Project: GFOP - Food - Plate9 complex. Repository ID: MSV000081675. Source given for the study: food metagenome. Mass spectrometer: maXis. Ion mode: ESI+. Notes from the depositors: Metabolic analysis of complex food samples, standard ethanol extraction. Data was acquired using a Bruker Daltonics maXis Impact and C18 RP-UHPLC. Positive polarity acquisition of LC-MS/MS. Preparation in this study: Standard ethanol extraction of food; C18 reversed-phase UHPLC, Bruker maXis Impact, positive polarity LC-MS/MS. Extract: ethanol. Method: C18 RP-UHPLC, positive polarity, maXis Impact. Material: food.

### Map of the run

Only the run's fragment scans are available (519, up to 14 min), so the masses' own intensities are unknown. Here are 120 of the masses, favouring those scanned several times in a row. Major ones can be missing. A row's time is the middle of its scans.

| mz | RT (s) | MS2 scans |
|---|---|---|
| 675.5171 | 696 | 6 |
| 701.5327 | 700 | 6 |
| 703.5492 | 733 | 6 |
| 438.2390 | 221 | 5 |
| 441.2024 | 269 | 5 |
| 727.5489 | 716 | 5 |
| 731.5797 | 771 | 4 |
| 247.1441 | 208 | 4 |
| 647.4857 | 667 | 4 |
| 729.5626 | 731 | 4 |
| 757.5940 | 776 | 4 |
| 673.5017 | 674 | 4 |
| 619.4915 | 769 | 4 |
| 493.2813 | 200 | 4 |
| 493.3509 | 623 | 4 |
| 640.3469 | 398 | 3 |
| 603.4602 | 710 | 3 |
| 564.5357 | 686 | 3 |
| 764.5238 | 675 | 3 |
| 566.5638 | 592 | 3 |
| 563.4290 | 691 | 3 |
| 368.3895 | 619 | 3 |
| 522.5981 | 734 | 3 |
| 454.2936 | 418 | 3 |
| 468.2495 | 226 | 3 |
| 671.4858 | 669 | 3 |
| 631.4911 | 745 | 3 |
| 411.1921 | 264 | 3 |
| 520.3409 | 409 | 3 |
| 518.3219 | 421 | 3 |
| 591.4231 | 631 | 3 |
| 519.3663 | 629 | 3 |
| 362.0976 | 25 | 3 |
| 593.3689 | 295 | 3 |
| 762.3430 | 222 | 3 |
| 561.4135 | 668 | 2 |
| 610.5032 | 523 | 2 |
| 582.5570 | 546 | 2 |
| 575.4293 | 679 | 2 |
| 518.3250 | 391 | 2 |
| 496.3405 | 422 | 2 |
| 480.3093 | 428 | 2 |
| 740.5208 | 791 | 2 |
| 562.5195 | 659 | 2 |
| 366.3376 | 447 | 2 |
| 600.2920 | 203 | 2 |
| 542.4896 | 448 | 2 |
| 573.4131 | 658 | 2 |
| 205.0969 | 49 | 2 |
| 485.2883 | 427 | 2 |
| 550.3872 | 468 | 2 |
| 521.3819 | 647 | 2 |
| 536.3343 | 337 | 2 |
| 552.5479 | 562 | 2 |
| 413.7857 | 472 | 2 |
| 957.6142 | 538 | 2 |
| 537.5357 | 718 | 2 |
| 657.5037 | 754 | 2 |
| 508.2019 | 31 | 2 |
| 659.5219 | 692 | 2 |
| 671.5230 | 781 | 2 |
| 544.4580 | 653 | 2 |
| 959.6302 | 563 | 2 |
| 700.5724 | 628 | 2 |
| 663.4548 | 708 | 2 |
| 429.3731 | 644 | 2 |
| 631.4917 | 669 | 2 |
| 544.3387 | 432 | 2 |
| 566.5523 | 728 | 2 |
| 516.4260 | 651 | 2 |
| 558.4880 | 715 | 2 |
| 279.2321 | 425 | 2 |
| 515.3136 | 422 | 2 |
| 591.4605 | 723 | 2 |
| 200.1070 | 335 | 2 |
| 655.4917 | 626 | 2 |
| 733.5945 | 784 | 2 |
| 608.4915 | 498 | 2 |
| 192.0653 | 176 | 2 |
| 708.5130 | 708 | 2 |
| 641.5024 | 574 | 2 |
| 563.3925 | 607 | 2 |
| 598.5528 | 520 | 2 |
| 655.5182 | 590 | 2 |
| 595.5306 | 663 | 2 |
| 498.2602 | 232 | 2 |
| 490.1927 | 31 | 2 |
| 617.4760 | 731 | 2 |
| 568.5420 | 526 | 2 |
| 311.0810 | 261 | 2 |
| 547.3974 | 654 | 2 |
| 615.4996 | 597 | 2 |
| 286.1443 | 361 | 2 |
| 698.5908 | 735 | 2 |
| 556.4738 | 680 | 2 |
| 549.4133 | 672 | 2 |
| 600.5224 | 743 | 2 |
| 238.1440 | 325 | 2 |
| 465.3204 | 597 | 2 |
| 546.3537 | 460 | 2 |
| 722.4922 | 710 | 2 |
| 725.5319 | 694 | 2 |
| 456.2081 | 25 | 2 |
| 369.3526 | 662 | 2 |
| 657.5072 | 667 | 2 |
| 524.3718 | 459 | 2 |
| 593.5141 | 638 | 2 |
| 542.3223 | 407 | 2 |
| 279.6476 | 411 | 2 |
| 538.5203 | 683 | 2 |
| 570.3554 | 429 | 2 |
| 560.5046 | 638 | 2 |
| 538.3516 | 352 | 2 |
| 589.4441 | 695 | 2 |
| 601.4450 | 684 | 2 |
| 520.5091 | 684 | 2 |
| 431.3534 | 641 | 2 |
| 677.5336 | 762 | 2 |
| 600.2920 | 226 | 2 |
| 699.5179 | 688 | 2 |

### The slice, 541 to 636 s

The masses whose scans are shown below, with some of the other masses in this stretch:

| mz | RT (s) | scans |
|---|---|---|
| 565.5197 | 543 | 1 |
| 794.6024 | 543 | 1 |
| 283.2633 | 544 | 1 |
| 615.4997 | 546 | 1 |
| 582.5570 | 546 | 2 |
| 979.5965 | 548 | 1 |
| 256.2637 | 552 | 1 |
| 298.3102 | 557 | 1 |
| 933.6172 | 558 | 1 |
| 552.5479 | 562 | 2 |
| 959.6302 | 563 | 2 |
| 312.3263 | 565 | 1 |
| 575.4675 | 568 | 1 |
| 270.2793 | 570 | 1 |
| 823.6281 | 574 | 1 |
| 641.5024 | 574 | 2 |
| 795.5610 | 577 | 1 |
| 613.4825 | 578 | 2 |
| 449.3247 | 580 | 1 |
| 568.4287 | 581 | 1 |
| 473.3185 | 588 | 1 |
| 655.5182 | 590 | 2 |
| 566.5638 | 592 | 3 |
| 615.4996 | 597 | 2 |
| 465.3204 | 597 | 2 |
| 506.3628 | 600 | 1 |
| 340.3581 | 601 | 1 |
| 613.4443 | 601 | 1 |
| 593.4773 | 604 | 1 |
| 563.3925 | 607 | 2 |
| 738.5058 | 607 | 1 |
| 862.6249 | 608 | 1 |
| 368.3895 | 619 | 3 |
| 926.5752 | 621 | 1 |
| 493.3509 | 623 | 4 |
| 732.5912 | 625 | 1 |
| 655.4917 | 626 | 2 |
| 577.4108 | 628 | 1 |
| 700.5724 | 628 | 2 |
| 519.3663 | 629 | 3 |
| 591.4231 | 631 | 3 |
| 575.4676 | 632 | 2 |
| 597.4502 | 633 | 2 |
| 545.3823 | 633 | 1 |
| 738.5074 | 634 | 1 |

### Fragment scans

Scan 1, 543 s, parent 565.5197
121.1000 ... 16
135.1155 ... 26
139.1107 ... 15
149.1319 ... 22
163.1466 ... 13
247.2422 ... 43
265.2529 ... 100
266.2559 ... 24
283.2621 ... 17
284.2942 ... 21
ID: The ion is C36H69O4+. Estimated probability 1.00.
Assigned peaks: 121.1000 = C9H13+; 139.1107 = C9H15O+; 149.1319 = C11H17+; 247.2422 = C18H31+; 265.2529 = C18H33O+; 283.2621 = C18H35O2+

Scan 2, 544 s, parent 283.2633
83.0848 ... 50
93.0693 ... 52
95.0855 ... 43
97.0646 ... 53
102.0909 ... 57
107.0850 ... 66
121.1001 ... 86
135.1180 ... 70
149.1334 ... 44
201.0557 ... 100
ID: Low-mass fragments fit 95.0855 C7H11+, 83.0848 C6H11+. No confident formula. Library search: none.

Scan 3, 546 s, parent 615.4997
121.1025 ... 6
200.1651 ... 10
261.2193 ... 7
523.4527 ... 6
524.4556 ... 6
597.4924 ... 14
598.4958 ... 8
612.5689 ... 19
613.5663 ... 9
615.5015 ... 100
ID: No confident formula. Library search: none.

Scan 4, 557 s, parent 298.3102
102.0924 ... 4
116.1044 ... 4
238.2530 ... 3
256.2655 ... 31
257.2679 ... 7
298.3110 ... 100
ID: The ion is C19H40NO+. This scan alone may not settle the call.

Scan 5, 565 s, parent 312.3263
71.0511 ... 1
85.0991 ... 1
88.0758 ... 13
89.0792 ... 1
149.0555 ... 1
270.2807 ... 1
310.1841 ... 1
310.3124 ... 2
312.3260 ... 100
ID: Ion C20H42NO+, likely [M+H]+ of C20H41NO; structure open. This scan alone may not settle the call. Estimated probability 0.92.
Structure candidates for C20H41NO [M+H]+, most likely first: N-hexadecylbutanamide, CCCCCCCCCCCCCCCCNC(=O)CCC: 14%; N-hexadecyl-2-methylpropanamide, CCCCCCCCCCCCCCCCNC(=O)C(C)C: 5%; 4-hexadecylmorpholine, CCCCCCCCCCCCCCCCN1CCOCC1: 4%; not listed: 77%
Assigned peaks: 88.0758 = C4H10NO+; 312.3260 = precursor

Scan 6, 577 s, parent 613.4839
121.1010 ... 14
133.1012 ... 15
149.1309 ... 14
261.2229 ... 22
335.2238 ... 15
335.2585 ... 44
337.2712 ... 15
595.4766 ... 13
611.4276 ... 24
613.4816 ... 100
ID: The ion is C39H65O5+. This scan alone may not settle the call.

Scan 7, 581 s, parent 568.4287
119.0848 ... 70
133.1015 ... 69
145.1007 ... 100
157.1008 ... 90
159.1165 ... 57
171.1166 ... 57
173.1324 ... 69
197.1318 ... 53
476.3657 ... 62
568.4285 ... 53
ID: Low-mass fragments fit 173.1324 C13H17+, 171.1166 C13H15+, 159.1165 C12H15+, 157.1008 C12H13+, 145.1007 C11H13+, 133.1015 C10H13+, 119.0848 C9H11+. Ranked ion formulas (unconfirmed): C36H59NO2P+, score 0.08. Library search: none.

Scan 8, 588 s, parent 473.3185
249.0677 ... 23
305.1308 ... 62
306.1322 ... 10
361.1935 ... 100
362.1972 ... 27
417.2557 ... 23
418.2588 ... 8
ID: Ion C29H46O3P+, likely [M+H]+ of C29H45O3P; structure open. Estimated probability 0.94. Class: Benzene and substituted derivatives.
Structure candidates for C29H45O3P [M+H]+, most likely first: CC(C)(C)c1ccc(OP(C)(=O)Oc2ccc(C(C)(C)C)cc2C(C)(C)C)c(C(C)(C)C)c1: 25%; bis(2,4-ditert-butylphenyl) methyl phosphite, COP(Oc1ccc(C(C)(C)C)cc1C(C)(C)C)Oc1ccc(C(C)(C)C)cc1C(C)(C)C: 14%; Cc1cc(C(C)(C)C)c(OP(O)Oc2ccc(C(C)(C)C)cc2C(C)(C)C)c(C(C)(C)C)c1: 11%; not listed: 50%
Assigned peaks: 249.0677 = C13H14O3P+; 305.1308 = C17H22O3P+; 361.1935 = C21H30O3P+; 417.2557 = C25H38O3P+ (loss of C4H8)

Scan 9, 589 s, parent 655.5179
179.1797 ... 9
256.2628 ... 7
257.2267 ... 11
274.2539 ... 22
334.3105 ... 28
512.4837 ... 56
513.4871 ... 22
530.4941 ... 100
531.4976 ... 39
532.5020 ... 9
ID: No confident formula. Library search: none.

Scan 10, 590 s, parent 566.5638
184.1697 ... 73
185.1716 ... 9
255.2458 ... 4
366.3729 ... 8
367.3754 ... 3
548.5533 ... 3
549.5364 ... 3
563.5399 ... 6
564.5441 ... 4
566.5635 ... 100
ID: Ion C35H72N3O2+, likely [M+H]+ of C35H71N3O2; structure open. Estimated probability 0.86. Class: Fatty Acyls.
Structure candidates for C35H71N3O2 [M+H]+, most likely first: CCCCCCCCCCCCCCCCCCCC(=O)NCCCCNCCCNC(=O)CCCCCCC (in silico): 14%; not listed: 86%
Assigned peaks: 184.1697 = C11H22NO+; 366.3729 = C24H48NO+; 548.5533 = C35H70N3O+ (loss of H2O); 549.5364 = C35H69N2O2+ (loss of NH3); 566.5635 = precursor

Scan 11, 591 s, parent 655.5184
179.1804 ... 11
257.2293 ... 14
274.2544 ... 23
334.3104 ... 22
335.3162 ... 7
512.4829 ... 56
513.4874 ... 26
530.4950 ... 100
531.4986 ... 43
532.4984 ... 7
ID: No confident formula. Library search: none.

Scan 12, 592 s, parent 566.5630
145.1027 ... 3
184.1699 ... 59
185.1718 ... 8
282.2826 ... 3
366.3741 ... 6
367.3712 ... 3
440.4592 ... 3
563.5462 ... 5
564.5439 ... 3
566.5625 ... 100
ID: Ion C35H72N3O2+, likely [M+H]+ of C35H71N3O2; structure open. Estimated probability 0.85. Class: Fatty Acyls.
Structure candidates for C35H71N3O2 [M+H]+, most likely first: CCCCCCCCCCCCCCCCCCCC(=O)NCCCCNCCCNC(=O)CCCCCCC (in silico): 14%; not listed: 86%
Assigned peaks: 184.1699 = C11H22NO+; 366.3741 = C24H48NO+; 566.5625 = precursor

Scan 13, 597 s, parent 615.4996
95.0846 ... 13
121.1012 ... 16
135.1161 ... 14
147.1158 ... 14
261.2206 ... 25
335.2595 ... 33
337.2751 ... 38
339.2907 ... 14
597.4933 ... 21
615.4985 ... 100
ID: The ion is C39H67O5+. Estimated probability 1.00.
Assigned peaks: 95.0846 = C7H11+; 121.1012 = C9H13+; 135.1161 = C10H15+; 147.1158 = C11H15+; 261.2206 = C18H29O+; 615.4985 = precursor

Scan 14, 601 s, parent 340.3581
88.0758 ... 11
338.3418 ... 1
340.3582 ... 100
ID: Ion C22H46NO+, likely [M+H]+ of C22H45NO; structure open. Estimated probability 0.98.
Structure candidates for C22H45NO [M+H]+, most likely first: N-octadecylbutanamide, CCCCCCCCCCCCCCCCCCNC(=O)CCC: 11%; 4-octadecylmorpholine, CCCCCCCCCCCCCCCCCCN1CCOCC1: 6%; 2-methyl-N-octadecylpropanamide, CCCCCCCCCCCCCCCCCCNC(=O)C(C)C: 3%; not listed: 80%
Assigned peaks: 88.0758 = C4H10NO+; 340.3582 = precursor

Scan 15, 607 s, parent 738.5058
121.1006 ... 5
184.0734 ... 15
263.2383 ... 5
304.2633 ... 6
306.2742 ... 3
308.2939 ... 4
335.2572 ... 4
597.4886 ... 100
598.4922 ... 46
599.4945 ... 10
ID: The ion is C41H73NO8P+. Estimated probability 1.00.
Assigned peaks: 121.1006 = C9H13+; 184.0734 = C5H15NO4P+; 304.2633 = C20H34NO+; 308.2939 = C20H38NO+; 597.4886 = C39H65O4+

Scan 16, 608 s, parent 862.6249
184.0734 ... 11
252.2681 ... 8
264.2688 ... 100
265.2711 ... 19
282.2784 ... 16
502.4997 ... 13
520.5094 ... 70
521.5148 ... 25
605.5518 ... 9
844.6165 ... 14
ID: C46H87NO13, seen as [M+H]+: Hex2Cer 18:1;O2/16:0.
Assigned peaks: 252.2681 = C17H34N+; 264.2688 = C18H34N+; 282.2784 = C18H36NO+; 502.4997 = C34H64NO+; 520.5094 = C34H66NO2+; 844.6165 = C46H86NO12+ (loss of H2O)

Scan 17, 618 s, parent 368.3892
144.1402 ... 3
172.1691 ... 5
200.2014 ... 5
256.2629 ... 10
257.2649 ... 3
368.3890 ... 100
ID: [M+H]+ of C24H49NO; a weak lead is N-octylhexadecanamide, CCCCCCCCCCCCCCCC(=O)NCCCCCCCC or something close to it. Estimated probability 0.55. Class: Fatty Acyls.
Assigned peaks: 172.1691 = C10H22NO+; 200.2014 = C12H26NO+; 256.2629 = C16H34NO+; 368.3890 = precursor

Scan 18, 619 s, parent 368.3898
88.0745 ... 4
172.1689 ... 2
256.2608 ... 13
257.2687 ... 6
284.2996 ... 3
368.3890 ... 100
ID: Ion C24H50NO+, likely [M+H]+ of C24H49NO; structure open.

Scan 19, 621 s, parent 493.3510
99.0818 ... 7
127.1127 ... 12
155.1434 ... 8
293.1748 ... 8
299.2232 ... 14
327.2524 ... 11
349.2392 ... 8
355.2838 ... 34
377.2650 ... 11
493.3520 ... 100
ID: Ion C27H50NaO6+, likely [M+Na]+ of C27H50O6; structure open. This scan alone may not settle the call. Estimated probability 0.92.
Assigned peaks: 155.1434 = C10H19O+; 327.2524 = C19H35O4+; 355.2838 = C21H39O4+; 377.2650 = C21H38NaO4+; 493.3520 = precursor

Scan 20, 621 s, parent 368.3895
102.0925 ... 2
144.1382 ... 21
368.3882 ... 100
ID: The ion is C24H50NO+. Estimated probability 1.00.
Structure candidates, most likely first: cethexonium, CCCCCCCCCCCCCCCC[N+](C)(C)C1CCCCC1O as [M]+: 10%; N-hexadecyloctanamide, CCCCCCCCCCCCCCCCNC(=O)CCCCCCC as [M+H]+: 8%; not listed: 82%
Assigned peaks: 144.1382 = C8H18NO+; 368.3882 = precursor

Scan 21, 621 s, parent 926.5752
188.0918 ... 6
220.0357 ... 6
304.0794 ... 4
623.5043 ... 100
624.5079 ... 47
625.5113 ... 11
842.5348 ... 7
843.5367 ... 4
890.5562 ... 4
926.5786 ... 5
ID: The ion is C49H85NO13P+. Estimated probability 0.96. Class: Glycerophospholipids.
Assigned peaks: 188.0918 = C8H14NO4+; 220.0357 = C7H11NO5P+; 623.5043 = C41H67O4+; 926.5786 = precursor

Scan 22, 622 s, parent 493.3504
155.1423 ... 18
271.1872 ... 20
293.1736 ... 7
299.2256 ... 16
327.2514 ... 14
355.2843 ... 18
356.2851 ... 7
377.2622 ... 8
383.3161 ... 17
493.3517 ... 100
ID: Ion C27H50NaO6+, likely [M+Na]+ of C27H50O6; structure open. Estimated probability 0.95.
Assigned peaks: 155.1423 = C10H19O+; 271.1872 = C13H28NaO4+; 355.2843 = C21H39O4+; 383.3161 = C23H43O4+; 493.3517 = precursor

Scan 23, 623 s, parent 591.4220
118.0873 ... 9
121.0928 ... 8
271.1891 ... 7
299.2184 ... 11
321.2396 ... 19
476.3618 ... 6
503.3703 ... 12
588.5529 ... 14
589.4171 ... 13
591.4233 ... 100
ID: Ion C33H60NaO7+, likely [M+Na]+ of C33H60O7; structure open. This scan alone may not settle the call. Estimated probability 0.74.
Assigned peaks: 271.1891 = C15H27O4+; 299.2184 = C15H32NaO4+; 321.2396 = C18H34NaO3+

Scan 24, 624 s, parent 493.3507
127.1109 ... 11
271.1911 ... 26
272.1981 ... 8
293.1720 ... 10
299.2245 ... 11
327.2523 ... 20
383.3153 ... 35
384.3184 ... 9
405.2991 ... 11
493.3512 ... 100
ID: Ion C27H50NaO6+, likely [M+Na]+ of C27H50O6; structure open. Estimated probability 0.99.
Assigned peaks: 127.1109 = C8H15O+; 271.1911 = C15H27O4+; 293.1720 = C15H26NaO4+; 327.2523 = C19H35O4+; 383.3153 = C23H43O4+; 405.2991 = C25H41O4+; 493.3512 = precursor

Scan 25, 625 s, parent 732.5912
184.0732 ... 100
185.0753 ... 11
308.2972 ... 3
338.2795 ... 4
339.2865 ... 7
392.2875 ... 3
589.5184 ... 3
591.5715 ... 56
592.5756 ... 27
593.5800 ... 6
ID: The ion is C41H83NO7P+. Estimated probability 0.98.
Assigned peaks: 184.0732 = C5H15NO4P+; 591.5715 = C39H75O3+

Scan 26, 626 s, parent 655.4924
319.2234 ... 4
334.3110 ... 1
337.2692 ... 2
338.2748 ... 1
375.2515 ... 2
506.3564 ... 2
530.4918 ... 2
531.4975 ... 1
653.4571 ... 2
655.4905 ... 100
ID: Ion formula probably C39H68NaO6+. Estimated probability 0.56.
Assigned peaks: 319.2234 = C18H32NaO3+; 337.2692 = C19H38NaO3+; 655.4905 = precursor

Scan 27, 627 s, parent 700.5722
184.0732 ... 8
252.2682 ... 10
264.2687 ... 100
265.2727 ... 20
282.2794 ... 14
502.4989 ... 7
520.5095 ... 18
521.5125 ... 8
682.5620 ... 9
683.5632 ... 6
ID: Lipid: HexCer 18:1;O2/16:0 (C40H77NO8, [M+H]+).
Assigned peaks: 252.2682 = C17H34N+; 264.2687 = C18H34N+; 282.2794 = C18H36NO+; 502.4989 = C34H64NO+; 520.5095 = C34H66NO2+; 682.5620 = C40H76NO7+ (loss of H2O)

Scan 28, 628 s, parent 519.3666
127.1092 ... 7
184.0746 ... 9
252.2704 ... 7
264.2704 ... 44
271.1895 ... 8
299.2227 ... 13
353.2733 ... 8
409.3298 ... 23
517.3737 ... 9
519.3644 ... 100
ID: Ion formula probably C29H52NaO6+. This scan alone may not settle the call.

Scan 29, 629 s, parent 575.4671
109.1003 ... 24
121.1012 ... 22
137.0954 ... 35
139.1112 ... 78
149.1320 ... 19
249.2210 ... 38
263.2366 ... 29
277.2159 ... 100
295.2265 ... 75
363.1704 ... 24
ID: Ion C36H63O5+, likely [M+H]+ of C36H62O5; structure open. Estimated probability 0.76.
Assigned peaks: 109.1003 = C8H13+; 121.1012 = C9H13+; 137.0954 = C9H13O+; 139.1112 = C9H15O+; 149.1320 = C11H17+; 249.2210 = C17H29O+; 263.2366 = C18H31O+; 277.2159 = C18H29O2+; 295.2265 = C18H31O3+

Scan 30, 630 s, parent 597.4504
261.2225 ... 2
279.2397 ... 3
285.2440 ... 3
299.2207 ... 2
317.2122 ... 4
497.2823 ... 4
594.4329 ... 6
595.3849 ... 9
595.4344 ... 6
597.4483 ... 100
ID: Elutes with scan 29, and the two masses fit one molecule, C36H62O5, as [M+H]+ there and [M+Na]+ here. The ion is then C36H62NaO5+.

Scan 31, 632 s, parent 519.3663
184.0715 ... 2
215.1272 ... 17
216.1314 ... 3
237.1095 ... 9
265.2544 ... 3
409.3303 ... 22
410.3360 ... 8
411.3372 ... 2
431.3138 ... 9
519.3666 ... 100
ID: Ion formula probably C29H52NaO6+.
Assigned peaks: 215.1272 = C11H19O4+; 237.1095 = C11H18NaO4+; 519.3666 = precursor

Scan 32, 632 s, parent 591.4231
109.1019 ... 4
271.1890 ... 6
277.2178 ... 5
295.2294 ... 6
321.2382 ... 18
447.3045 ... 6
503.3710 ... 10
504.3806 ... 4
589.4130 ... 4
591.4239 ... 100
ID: Ion formula probably C33H60NaO7+.
Assigned peaks: 109.1019 = C8H13+; 271.1890 = C15H27O4+; 321.2382 = C18H34NaO3+; 504.3806 = C31H52O5+•; 591.4239 = precursor

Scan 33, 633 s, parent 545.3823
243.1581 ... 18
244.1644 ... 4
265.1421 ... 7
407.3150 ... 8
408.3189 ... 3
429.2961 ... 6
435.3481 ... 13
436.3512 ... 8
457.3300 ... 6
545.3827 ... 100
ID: Ion formula probably C31H54NaO6+.
Assigned peaks: 243.1581 = C13H23O4+; 265.1421 = C15H21O4+; 407.3150 = C25H43O4+; 429.2961 = C25H42NaO4+; 435.3481 = C27H47O4+; 545.3827 = precursor

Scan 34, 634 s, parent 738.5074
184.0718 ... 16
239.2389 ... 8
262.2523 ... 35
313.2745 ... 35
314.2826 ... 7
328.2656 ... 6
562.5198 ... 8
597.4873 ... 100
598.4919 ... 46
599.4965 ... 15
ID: The ion is C41H73NO8P+. Estimated probability 1.00.
Assigned peaks: 262.2523 = C18H32N+; 313.2745 = C19H37O3+; 314.2826 = C22H36N+; 562.5198 = C36H68NO3+; 597.4873 = C39H65O4+

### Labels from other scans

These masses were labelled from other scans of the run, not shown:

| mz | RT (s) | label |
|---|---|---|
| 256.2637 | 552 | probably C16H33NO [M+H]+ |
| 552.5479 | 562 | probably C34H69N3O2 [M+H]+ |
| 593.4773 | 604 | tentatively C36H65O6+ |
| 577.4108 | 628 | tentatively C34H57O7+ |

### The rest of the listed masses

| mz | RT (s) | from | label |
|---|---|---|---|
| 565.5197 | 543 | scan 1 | C36H69O4+ |
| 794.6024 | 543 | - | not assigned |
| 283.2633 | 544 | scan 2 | not assigned |
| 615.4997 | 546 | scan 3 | not assigned |
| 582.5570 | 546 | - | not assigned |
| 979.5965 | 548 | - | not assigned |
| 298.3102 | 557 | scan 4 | probably C19H40NO+ |
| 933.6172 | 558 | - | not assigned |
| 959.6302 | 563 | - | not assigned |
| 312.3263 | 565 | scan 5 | probably C20H41NO [M+H]+ |
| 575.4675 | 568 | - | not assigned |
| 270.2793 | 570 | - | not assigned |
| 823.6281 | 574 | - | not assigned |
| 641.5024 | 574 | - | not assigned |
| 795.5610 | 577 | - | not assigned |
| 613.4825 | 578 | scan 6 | probably C39H65O5+ |
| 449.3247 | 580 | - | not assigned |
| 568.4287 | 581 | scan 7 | not assigned |
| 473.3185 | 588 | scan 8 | probably C29H45O3P [M+H]+ |
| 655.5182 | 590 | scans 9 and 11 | not assigned |
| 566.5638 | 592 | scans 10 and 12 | probably C35H71N3O2 [M+H]+ |
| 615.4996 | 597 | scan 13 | C39H67O5+ |
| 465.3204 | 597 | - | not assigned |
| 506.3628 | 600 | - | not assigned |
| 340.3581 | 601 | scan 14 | probably C22H45NO [M+H]+ |
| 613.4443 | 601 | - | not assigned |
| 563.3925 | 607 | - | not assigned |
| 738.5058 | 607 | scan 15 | C41H73NO8P+ |
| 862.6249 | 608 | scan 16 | putatively Hex2Cer 18:1;O2/16:0, C46H87NO13 [M+H]+ |
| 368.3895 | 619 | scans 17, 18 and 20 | tentatively N-octylhexadecanamide or an isomer, C24H49NO [M+H]+, usually a lab contaminant |
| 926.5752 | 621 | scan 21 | C49H85NO13P+ |
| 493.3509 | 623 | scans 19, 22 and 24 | probably C27H50O6 [M+Na]+ |
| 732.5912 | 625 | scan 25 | C41H83NO7P+ |
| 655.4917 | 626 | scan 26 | tentatively C39H68NaO6+ |
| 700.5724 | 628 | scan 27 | HexCer 18:1;O2/16:0, C40H77NO8 [M+H]+ |
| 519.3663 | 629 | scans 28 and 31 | tentatively C29H52NaO6+ |
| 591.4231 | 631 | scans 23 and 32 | probably C33H60O7 [M+Na]+ |
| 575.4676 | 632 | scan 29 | probably C36H62O5 [M+H]+ |
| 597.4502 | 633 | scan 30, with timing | probably [M+Na]+ of the molecule that gives 575.4676 (C36H62O5) |
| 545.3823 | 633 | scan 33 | tentatively C31H54NaO6+ |
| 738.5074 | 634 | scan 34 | C41H73NO8P+ |

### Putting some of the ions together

- At 632 s, 2 masses probably come from one molecule, C36H62O5: 575.4676 [M+H]+ and 597.4502 [M+Na]+.